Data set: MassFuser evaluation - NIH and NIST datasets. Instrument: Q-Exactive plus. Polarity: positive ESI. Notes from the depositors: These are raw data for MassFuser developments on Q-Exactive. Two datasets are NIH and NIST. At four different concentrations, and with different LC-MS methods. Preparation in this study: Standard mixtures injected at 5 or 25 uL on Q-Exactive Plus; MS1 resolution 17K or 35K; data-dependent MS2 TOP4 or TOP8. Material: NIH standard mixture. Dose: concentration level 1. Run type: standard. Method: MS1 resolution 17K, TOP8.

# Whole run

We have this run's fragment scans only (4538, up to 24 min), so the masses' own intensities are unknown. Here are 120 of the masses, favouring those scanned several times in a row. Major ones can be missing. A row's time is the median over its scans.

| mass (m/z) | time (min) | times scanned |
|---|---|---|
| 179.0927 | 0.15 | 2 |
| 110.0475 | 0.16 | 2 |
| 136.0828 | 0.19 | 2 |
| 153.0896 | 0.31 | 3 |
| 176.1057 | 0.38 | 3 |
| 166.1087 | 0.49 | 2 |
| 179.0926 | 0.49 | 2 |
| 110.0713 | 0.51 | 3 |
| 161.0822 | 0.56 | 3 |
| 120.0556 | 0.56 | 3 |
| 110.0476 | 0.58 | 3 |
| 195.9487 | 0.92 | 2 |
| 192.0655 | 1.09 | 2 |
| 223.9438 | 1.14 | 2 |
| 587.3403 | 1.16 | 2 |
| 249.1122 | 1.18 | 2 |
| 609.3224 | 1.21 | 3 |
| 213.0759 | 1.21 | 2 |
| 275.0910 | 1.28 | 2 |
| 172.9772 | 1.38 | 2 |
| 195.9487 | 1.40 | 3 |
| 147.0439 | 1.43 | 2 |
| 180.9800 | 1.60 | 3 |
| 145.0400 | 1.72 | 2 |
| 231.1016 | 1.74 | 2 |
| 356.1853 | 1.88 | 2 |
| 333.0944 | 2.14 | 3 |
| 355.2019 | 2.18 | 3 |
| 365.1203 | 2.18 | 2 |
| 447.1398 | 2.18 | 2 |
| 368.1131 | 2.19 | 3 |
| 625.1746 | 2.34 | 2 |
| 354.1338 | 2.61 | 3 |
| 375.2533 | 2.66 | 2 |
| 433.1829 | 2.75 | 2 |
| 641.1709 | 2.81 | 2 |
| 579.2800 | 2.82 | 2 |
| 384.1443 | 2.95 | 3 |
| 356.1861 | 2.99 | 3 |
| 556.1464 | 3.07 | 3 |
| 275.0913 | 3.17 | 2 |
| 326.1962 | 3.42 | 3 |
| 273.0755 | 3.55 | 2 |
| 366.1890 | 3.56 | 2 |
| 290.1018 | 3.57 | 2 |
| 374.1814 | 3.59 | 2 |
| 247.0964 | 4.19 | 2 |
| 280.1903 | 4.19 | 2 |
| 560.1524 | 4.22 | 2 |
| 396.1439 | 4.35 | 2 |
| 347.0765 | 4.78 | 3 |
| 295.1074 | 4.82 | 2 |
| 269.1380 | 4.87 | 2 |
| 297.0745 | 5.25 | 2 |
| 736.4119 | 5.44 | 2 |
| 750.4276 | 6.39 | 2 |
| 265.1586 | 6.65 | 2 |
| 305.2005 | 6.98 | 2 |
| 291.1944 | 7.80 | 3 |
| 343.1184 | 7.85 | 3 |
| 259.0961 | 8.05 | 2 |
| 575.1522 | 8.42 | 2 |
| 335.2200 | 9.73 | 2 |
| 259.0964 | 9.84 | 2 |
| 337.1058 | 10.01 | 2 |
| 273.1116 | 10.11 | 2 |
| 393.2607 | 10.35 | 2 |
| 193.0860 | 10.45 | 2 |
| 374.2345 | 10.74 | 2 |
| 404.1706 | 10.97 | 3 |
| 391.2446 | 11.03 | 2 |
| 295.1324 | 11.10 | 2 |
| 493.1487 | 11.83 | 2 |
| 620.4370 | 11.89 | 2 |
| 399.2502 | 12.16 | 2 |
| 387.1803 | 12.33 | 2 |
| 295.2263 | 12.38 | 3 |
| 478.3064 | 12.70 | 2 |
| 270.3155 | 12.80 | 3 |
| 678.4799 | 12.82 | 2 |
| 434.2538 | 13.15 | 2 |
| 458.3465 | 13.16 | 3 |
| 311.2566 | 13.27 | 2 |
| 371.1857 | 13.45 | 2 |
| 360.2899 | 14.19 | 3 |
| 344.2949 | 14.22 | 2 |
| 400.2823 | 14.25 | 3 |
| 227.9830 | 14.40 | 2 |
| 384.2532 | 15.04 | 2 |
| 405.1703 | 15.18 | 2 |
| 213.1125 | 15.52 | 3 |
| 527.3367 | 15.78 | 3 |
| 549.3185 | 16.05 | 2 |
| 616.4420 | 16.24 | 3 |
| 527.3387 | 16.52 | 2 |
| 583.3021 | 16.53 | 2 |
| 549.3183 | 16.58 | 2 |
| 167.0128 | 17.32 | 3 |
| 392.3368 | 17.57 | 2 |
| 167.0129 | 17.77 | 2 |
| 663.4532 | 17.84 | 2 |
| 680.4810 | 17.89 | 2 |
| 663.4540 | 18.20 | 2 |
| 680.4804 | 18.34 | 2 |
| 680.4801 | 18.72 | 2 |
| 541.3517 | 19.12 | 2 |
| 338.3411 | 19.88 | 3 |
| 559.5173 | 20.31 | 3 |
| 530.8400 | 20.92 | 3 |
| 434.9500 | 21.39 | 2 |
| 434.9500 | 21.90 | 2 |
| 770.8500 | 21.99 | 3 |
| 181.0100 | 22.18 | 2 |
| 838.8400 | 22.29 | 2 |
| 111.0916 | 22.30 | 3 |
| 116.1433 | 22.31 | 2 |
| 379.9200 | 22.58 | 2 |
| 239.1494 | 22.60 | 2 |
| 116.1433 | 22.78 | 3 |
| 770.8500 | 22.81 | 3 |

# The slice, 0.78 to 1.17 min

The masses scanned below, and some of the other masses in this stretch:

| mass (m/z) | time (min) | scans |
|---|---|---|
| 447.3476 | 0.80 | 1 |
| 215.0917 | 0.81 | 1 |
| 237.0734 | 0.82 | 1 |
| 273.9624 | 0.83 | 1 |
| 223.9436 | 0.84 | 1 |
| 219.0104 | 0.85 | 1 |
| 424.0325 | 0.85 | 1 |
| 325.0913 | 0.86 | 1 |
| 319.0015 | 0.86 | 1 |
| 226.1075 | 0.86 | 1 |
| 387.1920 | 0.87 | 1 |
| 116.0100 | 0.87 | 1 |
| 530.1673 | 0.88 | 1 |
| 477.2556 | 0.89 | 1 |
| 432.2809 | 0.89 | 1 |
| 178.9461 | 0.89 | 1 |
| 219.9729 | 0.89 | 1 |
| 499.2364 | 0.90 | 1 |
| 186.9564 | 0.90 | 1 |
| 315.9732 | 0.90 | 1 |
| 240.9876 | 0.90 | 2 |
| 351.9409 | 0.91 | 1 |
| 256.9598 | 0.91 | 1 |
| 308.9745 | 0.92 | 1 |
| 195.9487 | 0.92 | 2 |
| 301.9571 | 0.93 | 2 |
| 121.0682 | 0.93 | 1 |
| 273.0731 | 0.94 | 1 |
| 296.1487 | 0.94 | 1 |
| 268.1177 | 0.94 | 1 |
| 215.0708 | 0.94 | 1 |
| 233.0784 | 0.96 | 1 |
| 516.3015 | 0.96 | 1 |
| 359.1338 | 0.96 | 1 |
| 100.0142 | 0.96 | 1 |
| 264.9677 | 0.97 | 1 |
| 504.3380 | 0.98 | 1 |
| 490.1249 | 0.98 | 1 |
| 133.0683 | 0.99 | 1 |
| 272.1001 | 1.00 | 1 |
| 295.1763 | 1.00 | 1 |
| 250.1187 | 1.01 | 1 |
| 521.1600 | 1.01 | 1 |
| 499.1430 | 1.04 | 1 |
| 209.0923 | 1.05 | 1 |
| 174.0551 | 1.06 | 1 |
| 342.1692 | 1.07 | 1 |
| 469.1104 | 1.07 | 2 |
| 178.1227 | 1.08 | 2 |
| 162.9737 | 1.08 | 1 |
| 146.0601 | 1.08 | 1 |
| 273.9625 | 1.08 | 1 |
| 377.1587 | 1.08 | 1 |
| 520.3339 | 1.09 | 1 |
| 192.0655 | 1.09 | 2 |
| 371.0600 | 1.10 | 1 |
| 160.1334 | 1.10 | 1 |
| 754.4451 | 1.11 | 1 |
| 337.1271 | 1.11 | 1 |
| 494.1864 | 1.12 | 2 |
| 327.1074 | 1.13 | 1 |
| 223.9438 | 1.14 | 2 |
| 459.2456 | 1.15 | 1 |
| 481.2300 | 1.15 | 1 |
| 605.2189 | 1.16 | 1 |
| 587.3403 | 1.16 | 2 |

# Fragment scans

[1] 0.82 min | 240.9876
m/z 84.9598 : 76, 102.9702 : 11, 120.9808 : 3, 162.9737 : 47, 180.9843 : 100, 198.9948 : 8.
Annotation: Likely inorganic or metal-containing ion. This scan alone may not settle the call. (p = 0.78)

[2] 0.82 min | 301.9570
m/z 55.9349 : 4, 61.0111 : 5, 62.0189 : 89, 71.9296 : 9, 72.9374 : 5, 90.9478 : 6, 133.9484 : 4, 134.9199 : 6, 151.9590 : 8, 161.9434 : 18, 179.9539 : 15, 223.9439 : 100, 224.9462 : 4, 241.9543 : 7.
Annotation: Likely inorganic or metal-containing ion. (p = 0.80)

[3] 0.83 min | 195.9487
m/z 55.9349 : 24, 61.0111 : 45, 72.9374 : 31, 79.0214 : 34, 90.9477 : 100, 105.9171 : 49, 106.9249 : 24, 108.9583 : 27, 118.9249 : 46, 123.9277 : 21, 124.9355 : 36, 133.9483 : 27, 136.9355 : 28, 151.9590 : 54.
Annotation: Likely inorganic or metal-containing ion. (p = 0.80)

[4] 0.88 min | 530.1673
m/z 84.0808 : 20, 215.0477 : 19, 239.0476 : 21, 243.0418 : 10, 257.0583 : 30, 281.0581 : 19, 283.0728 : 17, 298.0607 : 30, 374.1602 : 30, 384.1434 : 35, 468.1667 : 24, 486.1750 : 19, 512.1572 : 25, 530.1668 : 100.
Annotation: Mass differences fit H2O to 512.1572. By mass alone: 84.0808 C5H10N+.

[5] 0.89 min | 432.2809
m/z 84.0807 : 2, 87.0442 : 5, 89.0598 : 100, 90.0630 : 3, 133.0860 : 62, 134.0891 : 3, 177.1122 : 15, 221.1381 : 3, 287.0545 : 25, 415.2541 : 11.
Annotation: Likely Nonaethylene glycol, OCCOCCOCCOCCOCCOCCOCCOCCOCCO (C18H38O10, [M+NH4]+). (p = 0.87).
Annotated peaks: 87.0442 C4H7O2+; 89.0598 C4H9O2+; 133.0860 C6H13O3+; 177.1122 C8H17O4+; 415.2541 C18H39O10+ loss of NH3
Candidates for C18H38O10 [M+NH4]+, with the chance of each: 0.87 Nonaethylene glycol, OCCOCCOCCOCCOCCOCCOCCOCCOCCO; 0.13 other

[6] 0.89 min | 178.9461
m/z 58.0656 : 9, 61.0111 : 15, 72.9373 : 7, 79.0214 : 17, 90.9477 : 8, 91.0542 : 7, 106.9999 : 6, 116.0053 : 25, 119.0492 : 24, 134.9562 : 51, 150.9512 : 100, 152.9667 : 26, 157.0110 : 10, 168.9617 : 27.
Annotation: Likely inorganic or metal-containing ion. (p = 0.80)

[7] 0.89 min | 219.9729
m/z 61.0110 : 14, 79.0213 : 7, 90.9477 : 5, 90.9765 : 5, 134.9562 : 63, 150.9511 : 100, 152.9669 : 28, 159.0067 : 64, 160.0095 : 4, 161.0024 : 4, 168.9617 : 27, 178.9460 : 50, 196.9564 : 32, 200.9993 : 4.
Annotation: Likely inorganic or metal-containing ion. (p = 0.80)

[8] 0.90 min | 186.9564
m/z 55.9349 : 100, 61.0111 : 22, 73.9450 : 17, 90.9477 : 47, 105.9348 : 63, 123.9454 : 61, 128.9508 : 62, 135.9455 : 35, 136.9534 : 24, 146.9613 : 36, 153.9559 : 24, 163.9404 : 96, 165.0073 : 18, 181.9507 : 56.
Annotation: Likely inorganic or metal-containing ion. (p = 0.80)

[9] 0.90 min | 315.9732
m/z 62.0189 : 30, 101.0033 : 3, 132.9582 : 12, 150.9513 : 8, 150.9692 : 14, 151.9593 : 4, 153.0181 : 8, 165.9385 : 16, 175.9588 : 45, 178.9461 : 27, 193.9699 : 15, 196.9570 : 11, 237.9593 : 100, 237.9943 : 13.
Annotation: Likely inorganic or metal-containing ion. (p = 0.80)

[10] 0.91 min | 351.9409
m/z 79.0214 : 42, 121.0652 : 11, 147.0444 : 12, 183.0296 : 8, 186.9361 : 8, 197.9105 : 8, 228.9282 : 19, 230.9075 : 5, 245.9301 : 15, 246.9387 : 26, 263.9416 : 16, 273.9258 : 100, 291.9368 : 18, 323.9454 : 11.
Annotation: Likely inorganic or metal-containing ion. (p = 0.80)

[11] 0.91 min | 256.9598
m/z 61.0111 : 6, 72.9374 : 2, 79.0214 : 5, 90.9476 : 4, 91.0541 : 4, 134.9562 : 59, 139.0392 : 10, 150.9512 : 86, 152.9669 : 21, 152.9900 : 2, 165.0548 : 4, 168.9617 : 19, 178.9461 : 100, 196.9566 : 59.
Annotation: Likely inorganic or metal-containing ion. (p = 0.80)

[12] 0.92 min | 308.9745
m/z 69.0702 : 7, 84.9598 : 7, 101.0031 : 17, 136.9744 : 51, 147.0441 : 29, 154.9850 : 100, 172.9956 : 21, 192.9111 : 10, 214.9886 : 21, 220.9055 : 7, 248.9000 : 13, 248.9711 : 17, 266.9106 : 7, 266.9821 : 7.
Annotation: Likely inorganic or metal-containing ion. (p = 0.80)

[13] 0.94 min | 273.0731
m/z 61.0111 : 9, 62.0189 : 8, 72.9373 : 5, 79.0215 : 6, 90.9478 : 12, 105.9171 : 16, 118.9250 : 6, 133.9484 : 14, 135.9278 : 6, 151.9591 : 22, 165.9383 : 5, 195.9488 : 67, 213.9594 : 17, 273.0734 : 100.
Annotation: Ion formula C13H14NaO5+; adduct and structure open. This ion alone may not settle the call. Some main peaks are unassigned, so the spectrum may be mixed.

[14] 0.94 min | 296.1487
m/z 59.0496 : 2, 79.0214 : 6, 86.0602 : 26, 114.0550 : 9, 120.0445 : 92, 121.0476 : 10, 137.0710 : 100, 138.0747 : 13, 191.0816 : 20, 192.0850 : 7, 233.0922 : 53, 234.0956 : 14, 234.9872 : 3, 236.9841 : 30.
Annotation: By mass alone: 137.0710 C7H9N2O+, 114.0550 C5H8NO2+, 86.0602 C4H8NO+.

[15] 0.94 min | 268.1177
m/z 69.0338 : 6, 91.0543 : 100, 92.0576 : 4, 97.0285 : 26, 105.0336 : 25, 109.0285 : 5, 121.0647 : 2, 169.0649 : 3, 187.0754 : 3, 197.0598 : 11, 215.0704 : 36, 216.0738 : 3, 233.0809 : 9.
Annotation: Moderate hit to Goniotriol, c1ccc(C(O)C(O)C2OC(=O)C=CC2O)cc1; C13H14O5 as [M+NH4]+. The formula is firmer than the structure. Class: Pyrans.
Annotated peaks: 91.0543 C7H7+; 97.0285 C5H5O2+; 105.0336 C7H5O+; 109.0285 C6H5O2+; 121.0647 C8H9O+; 169.0649 C12H9O+; 187.0754 C12H11O2+; 197.0598 C13H9O2+; 215.0704 C13H11O3+ loss of 2 H2O + NH3; 233.0809 C13H13O4+ loss of H2O + NH3

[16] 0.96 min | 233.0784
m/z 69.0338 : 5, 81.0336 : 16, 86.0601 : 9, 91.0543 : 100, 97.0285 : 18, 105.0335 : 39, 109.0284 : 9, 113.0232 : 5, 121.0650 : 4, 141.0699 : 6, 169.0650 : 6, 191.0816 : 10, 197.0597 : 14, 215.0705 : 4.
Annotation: By mass alone: 109.0284 C6H5O2+, 97.0285 C5H5O2+, 91.0543 C7H7+, 86.0601 C4H8NO+, 81.0336 C5H5O+, 69.0338 C4H5O+. Ranked ion formulas (unconfirmed): C11H14NaO4+, score 0.22.

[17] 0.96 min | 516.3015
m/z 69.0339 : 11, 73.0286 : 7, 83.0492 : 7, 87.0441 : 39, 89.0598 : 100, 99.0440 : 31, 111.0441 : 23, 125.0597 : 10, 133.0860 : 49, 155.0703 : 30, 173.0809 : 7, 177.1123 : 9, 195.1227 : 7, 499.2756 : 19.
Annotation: Best ion formula, uncertain: C22H46NO12+. (p = 0.69).
Annotated peaks: 69.0339 C4H5O+; 73.0286 C3H5O2+; 83.0492 C5H7O+; 87.0441 C4H7O2+; 89.0598 C4H9O2+; 99.0440 C5H7O2+; 111.0441 C6H7O2+; 125.0597 C7H9O2+; 133.0860 C6H13O3+; 155.0703 C8H11O3+; 173.0809 C8H13O4+; 177.1123 C8H17O4+; 195.1227 C8H19O5+; 499.2756 C22H43O12+ loss of NH3
Candidates for C22H42O12 [M+NH4]+, with the chance of each: 0.28 OCCOCCOCCOCCOC1COC2C(OCCOCCOCCOCCO)COC12; 0.06 O=C(CCCCC(=O)OCCOCCOCCOCCO)OCCOCCOCCOCCO; 0.03 OCCOCCOCCOCCOCCOC1COC2C(OCCOCCOCCO)COC12 (in silico); 0.63 other

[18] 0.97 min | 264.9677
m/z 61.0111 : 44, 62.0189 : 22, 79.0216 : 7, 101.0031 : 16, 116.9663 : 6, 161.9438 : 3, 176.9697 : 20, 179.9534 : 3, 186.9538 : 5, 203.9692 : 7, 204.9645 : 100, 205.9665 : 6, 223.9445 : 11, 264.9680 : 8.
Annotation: Likely inorganic or metal-containing ion. (p = 0.80)

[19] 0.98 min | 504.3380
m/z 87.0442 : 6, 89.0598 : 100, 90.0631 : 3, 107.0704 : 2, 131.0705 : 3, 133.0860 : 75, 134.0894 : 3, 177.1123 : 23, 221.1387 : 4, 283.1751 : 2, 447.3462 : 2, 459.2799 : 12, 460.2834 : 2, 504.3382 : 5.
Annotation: [M+NH4]+ of C22H46O11; best candidate, uncertain: CCOCCOCCOCCOCCOCCOCCOCCOCCOCCOCCO. (p = 0.64). Class: Organooxygen compounds.
Annotated peaks: 87.0442 C4H7O2+; 89.0598 C4H9O2+; 133.0860 C6H13O3+; 177.1123 C8H17O4+; 459.2799 C20H43O11+ loss of C2H7N; 504.3382 precursor
Candidates for C22H46O11 [M+NH4]+, with the chance of each: 0.64 CCOCCOCCOCCOCCOCCOCCOCCOCCOCCOCCO; 0.03 OCCOCCOCCOCCOCCCCOCCOCCOCCOCCOCCO; 0.33 other

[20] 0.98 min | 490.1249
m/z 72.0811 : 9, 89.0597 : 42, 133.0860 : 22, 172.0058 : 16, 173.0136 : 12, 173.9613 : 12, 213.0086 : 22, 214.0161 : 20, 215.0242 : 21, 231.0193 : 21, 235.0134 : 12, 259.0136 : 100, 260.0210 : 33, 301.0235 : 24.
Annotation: Likely iron adduct ion: FeC18H30N2O10+. (p = 0.79)

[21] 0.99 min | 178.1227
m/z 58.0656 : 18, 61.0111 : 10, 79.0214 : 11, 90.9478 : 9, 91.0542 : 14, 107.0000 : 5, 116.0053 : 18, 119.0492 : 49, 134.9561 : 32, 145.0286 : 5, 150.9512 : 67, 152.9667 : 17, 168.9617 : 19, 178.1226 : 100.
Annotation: Best ion formula, uncertain: C11H16NO+.

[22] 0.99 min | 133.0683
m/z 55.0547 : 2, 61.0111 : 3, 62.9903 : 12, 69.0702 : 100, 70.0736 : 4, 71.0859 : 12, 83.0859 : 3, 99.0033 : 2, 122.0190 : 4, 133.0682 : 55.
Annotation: Ion formula C6H13OS+; adduct and structure open. (p = 1.00).
Annotated peaks: 62.9903 CH3OS+ loss of C5H10; 69.0702 C5H9+ loss of CH4OS; 71.0859 C5H11+ loss of CH2OS; 133.0682 precursor

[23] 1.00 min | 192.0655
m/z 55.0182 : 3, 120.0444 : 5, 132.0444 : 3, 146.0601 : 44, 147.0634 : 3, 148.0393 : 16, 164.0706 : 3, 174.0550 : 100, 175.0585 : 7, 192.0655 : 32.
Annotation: Ion formula C10H10NO3+; adduct and structure open. (p = 1.00).
Annotated peaks: 120.0444 C7H6NO+ loss of C3H4O2; 146.0601 C9H8NO+ loss of CH2O2; 148.0393 C8H6NO2+ loss of C2H4O; 174.0550 C10H8NO2+ loss of H2O; 192.0655 precursor

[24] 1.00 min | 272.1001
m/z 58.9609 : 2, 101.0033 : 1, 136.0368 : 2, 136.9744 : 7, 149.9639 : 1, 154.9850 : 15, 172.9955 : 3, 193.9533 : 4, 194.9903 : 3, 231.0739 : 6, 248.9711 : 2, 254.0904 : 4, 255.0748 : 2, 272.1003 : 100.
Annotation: [M+Na]+ of C12H15N3O3; best candidate, uncertain: 2-[[(2S)-2-acetamidopropanoyl]amino]benzamide, CC(=O)NC(C)C(=O)Nc1ccccc1C(N)=O. This ion alone may not settle the call. (p = 0.66).
Annotated peaks: 136.0368 C5H7NNaO2+; 231.0739 C10H12N2NaO3+ loss of C2H3N; 254.0904 C12H13N3NaO2+ loss of H2O; 255.0748 C12H12N2NaO3+ loss of NH3; 272.1003 precursor

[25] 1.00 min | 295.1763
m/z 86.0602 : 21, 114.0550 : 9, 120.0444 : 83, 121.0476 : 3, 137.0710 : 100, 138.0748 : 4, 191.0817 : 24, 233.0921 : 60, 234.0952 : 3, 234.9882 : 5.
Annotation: Ranked ion formulas (unconfirmed): C14H23N4O3+, score 0.54. If right, neutral C14H22N4O3, [M+H]+. Assuming C14H23N4O3+: assigned product ions: 191.0817 C10H11N2O2+, 137.0710 C7H9N2O+, 120.0444 C7H6NO+, 114.0550 C5H8NO2+, 86.0602 C4H8NO+.

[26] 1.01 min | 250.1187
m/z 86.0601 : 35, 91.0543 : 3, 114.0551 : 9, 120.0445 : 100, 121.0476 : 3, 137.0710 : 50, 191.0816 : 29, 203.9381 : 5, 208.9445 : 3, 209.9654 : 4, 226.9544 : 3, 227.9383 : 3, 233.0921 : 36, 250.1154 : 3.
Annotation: Elutes with scan 24, and the two masses fit one molecule, C12H15N3O3, as [M+Na]+ there and [M+H]+ here. Likely 2-[[(2S)-2-acetamidopropanoyl]amino]benzamide, CC(=O)NC(C)C(=O)Nc1ccccc1C(N)=O (C12H15N3O3, [M+H]+). (p = 0.71). Class: Benzene and substituted derivatives.
Annotated peaks: 86.0601 C4H8NO+; 114.0551 C5H8NO2+; 120.0445 C7H6NO+; 137.0710 C7H9N2O+; 191.0816 C10H11N2O2+ loss of C2H5NO; 233.0921 C12H13N2O3+ loss of NH3
Candidates for C12H15N3O3 [M+H]+, with the chance of each: 0.71 2-[[(2S)-2-acetamidopropanoyl]amino]benzamide, CC(=O)NC(C)C(=O)Nc1ccccc1C(N)=O; 0.29 other

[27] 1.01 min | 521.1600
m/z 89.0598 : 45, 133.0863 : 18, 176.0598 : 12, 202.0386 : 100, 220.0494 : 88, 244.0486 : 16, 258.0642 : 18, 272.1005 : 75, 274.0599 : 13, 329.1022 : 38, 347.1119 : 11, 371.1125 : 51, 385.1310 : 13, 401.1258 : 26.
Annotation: By mass alone: 133.0863 C6H13O3+, 89.0598 C4H9O2+.

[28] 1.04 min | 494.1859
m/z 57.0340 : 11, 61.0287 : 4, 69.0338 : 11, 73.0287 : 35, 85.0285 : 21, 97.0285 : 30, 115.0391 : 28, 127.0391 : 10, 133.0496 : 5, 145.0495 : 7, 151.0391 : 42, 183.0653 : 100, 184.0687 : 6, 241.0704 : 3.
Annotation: Likely formula C20H28O13 ([M+NH4]+, ion C20H32NO13+). (p = 1.00). Class: Tannins.
Annotated peaks: 57.0340 C3H5O+; 69.0338 C4H5O+; 73.0287 C3H5O2+; 85.0285 C4H5O2+; 97.0285 C5H5O2+; 115.0391 C5H7O3+; 127.0391 C6H7O3+; 133.0496 C5H9O4+; 145.0495 C6H9O4+; 151.0391 C8H7O3+; 183.0653 C9H11O4+
Candidates for C20H28O13 [M+NH4]+, with the chance of each: 0.21 COC(=O)c1ccc(OC2OC(COC3OCC(O)C(O)C3O)C(O)C(O)C2O)c(OC)c1 (in silico); 0.08 Primulaverin, COC(=O)c1cc(OC)ccc1OC1OC(COC2OCC(O)C(O)C2O)C(O)C(O)C1O; 0.06 Primeverin, COC(=O)c1ccc(OC)cc1OC1OC(COC2OCC(O)C(O)C2O)C(O)C(O)C1O; 0.65 other

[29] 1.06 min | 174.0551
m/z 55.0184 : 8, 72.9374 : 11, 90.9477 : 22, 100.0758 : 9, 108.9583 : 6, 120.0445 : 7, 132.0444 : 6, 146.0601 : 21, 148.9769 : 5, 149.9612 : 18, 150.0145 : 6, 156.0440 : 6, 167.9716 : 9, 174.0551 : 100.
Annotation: Best ion formula, uncertain: C10H8NO2+.

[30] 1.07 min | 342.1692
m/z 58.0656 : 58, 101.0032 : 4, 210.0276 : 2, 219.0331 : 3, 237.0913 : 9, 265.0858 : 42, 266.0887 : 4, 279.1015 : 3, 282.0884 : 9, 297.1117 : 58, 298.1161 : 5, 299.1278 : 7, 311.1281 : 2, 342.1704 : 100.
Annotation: Ion formula C20H24NO4+; adduct and structure open. (p = 1.00). Class: Aporphines.
Annotated peaks: 58.0656 C3H8N+; 237.0913 C16H13O2+; 265.0858 C17H13O3+; 279.1015 C18H15O3+; 282.0884 C17H14O4+•; 297.1117 C18H17O4+ loss of C2H7N; 299.1278 C18H19O4+ loss of C2H5N; 311.1281 C19H19O4+ loss of CH5N; 342.1704 precursor

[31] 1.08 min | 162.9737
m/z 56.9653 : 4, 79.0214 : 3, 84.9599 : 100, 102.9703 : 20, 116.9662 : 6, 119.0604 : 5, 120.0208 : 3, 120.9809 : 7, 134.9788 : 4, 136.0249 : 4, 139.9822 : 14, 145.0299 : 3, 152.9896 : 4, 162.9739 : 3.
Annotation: Likely calcium adduct ion: CaC3H7O3S+. (p = 0.65)

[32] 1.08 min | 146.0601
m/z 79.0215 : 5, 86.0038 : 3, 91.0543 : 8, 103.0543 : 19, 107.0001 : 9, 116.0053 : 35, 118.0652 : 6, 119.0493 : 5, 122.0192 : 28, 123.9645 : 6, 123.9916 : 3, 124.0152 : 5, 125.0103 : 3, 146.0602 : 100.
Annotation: Best ion formula, uncertain: C9H8NO+.

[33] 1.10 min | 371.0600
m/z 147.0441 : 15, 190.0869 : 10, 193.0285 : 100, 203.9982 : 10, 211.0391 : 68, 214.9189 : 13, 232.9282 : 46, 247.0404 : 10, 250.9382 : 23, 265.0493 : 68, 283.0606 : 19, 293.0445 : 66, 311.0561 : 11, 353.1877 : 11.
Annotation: Ranked ion formulas (unconfirmed): C16H14ClF2N2O4+, score 0.10.

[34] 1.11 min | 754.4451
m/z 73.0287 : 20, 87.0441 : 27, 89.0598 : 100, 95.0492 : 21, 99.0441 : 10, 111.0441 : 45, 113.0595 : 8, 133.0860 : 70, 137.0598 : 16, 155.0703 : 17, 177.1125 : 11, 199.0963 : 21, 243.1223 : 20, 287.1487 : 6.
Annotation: By mass alone: 155.0703 C8H11O3+, 133.0860 C6H13O3+, 111.0441 C6H7O2+, 99.0441 C5H7O2+, 95.0492 C6H7O+, 89.0598 C4H9O2+, 87.0441 C4H7O2+, 73.0287 C3H5O2+.

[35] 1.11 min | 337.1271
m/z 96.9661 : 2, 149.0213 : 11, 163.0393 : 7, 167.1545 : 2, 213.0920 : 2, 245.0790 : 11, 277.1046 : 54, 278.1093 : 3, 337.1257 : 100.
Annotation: Likely formula C15H22O7 ([M+Na]+, ion C15H22NaO7+). (p = 0.89).
Annotated peaks: 149.0213 C6H6NaO3+; 163.0393 C9H7O3+; 245.0790 C12H14NaO4+ loss of C3H8O3; 277.1046 C13H18NaO5+ loss of C2H4O2; 337.1257 precursor

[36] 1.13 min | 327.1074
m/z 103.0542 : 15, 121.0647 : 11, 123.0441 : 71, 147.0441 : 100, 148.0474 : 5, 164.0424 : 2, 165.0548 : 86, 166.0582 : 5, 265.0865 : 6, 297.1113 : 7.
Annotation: Tentatively O=C(O)C=Cc1ccccc1OC1OC(CO)C(O)C(O)C1O or a related isomer (C15H18O8, [M+H]+). (p = 0.68).
Annotated peaks: 103.0542 C8H7+; 121.0647 C8H9O+; 123.0441 C7H7O2+; 147.0441 C9H7O2+; 165.0548 C9H9O3+

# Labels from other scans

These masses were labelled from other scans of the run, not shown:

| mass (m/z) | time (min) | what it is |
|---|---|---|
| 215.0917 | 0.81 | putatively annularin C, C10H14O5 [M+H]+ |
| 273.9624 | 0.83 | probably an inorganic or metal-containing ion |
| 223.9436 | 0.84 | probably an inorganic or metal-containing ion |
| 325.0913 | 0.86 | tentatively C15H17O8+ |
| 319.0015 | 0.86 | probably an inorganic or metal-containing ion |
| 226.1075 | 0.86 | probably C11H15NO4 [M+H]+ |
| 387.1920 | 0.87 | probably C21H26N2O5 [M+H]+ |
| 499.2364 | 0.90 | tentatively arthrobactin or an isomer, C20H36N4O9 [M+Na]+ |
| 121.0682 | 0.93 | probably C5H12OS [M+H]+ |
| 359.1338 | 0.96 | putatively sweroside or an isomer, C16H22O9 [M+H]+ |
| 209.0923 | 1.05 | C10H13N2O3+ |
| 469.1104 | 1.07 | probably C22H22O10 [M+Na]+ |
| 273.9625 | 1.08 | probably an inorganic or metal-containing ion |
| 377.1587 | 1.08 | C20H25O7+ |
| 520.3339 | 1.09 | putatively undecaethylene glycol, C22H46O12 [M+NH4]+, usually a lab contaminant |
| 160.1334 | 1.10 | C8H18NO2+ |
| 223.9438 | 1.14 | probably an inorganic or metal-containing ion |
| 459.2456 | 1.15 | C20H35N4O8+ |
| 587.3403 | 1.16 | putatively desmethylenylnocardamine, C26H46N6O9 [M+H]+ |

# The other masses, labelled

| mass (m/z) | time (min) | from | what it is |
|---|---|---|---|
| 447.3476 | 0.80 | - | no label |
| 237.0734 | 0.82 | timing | probably [M+Na]+ of the molecule that gives 215.0917 (putatively annularin C) |
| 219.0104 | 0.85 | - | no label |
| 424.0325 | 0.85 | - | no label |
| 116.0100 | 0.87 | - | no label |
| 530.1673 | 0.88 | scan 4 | no label |
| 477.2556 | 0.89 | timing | probably [M+H]+ of the molecule that gives 499.2364 (tentatively arthrobactin or an isomer) |
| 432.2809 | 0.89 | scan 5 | likely Nonaethylene glycol, C18H38O10 [M+NH4]+, usually a lab contaminant |
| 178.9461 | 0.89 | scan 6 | probably an inorganic or metal-containing ion |
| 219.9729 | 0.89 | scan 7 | probably an inorganic or metal-containing ion |
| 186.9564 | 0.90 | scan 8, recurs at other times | probably an inorganic or metal-containing ion (perhaps background, or a peak's tail) |
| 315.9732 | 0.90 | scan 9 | probably an inorganic or metal-containing ion |
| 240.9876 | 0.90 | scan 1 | probably an inorganic or metal-containing ion |
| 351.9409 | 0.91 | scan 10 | probably an inorganic or metal-containing ion |
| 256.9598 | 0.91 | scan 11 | probably an inorganic or metal-containing ion |
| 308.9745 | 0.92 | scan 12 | probably an inorganic or metal-containing ion |
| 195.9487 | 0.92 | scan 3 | probably an inorganic or metal-containing ion |
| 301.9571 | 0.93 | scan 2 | probably an inorganic or metal-containing ion |
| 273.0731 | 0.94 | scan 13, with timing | probably [M+Na]+ of the molecule that gives 268.1177 (tentatively Goniotriol or an isomer) |
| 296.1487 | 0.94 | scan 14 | no label |
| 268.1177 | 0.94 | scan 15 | tentatively Goniotriol or an isomer, C13H14O5 [M+NH4]+ |
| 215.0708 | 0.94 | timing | probably [M+H-2H2O]+ of the molecule that gives 268.1177 (tentatively Goniotriol or an isomer) |
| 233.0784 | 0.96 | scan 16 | no label |
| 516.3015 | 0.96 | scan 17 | tentatively C22H46NO12+ |
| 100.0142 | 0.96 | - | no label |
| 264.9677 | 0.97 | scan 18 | probably an inorganic or metal-containing ion |
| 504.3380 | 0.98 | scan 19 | tentatively CCOCCOCCOCCOCCOCCOCCOCCOCCOCCOCCO, C22H46O11 [M+NH4]+, usually a lab contaminant |
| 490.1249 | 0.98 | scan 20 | probably an iron adduct ion |
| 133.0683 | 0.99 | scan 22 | C6H13OS+ |
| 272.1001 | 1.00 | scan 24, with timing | probably [M+Na]+ of the molecule that gives 250.1187 (C12H15N3O3) |
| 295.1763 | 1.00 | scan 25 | no label |
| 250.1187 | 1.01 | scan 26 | likely 2-[[(2S)-2-acetamidopropanoyl]amino]benzamide, C12H15N3O3 [M+H]+ |
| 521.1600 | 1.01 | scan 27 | no label |
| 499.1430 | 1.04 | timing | probably [M+Na]+ of the molecule that gives 494.1864 (C20H28O13) |
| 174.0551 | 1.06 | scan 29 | tentatively C10H8NO2+ |
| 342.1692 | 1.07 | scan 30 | C20H24NO4+ |
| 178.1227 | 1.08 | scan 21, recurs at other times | tentatively C11H16NO+ (perhaps background, or a peak's tail) |
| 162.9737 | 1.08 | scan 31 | probably a calcium adduct ion |
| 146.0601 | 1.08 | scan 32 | tentatively C9H8NO+ |
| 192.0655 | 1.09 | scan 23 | C10H10NO3+ |
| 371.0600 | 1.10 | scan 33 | no label |
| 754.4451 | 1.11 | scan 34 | no label |
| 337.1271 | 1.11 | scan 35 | probably C15H22O7 [M+Na]+ |
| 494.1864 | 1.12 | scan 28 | probably C20H28O13 [M+NH4]+ |
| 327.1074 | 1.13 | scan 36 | tentatively O=C(O)C=Cc1ccccc1OC1OC(CO)C(O)C(O)C1O or an isomer, C15H18O8 [M+H]+ |
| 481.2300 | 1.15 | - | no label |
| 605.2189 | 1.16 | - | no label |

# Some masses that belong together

- At 0.81 min, 2 masses probably come from one molecule, putatively annularin C (C10H14O5): 215.0917 [M+H]+ and 237.0734 [M+Na]+.
- At 0.90 min, 2 masses probably come from one molecule, tentatively arthrobactin or an isomer (C20H36N4O9): 499.2364 [M+Na]+ and 477.2556 [M+H]+.
- At 0.94 min, 3 masses probably come from one molecule, tentatively Goniotriol or an isomer (C13H14O5): 268.1177 [M+NH4]+, 273.0731 [M+Na]+ and 215.0708 [M+H-2H2O]+.
- At 1.01 min, 2 masses probably come from one molecule, likely 2-[[(2S)-2-acetamidopropanoyl]amino]benzamide (C12H15N3O3): 250.1187 [M+H]+ and 272.1001 [M+Na]+.
- At 1.12 min, 2 masses probably come from one molecule, C20H28O13: 494.1864 [M+NH4]+ and 499.1430 [M+Na]+.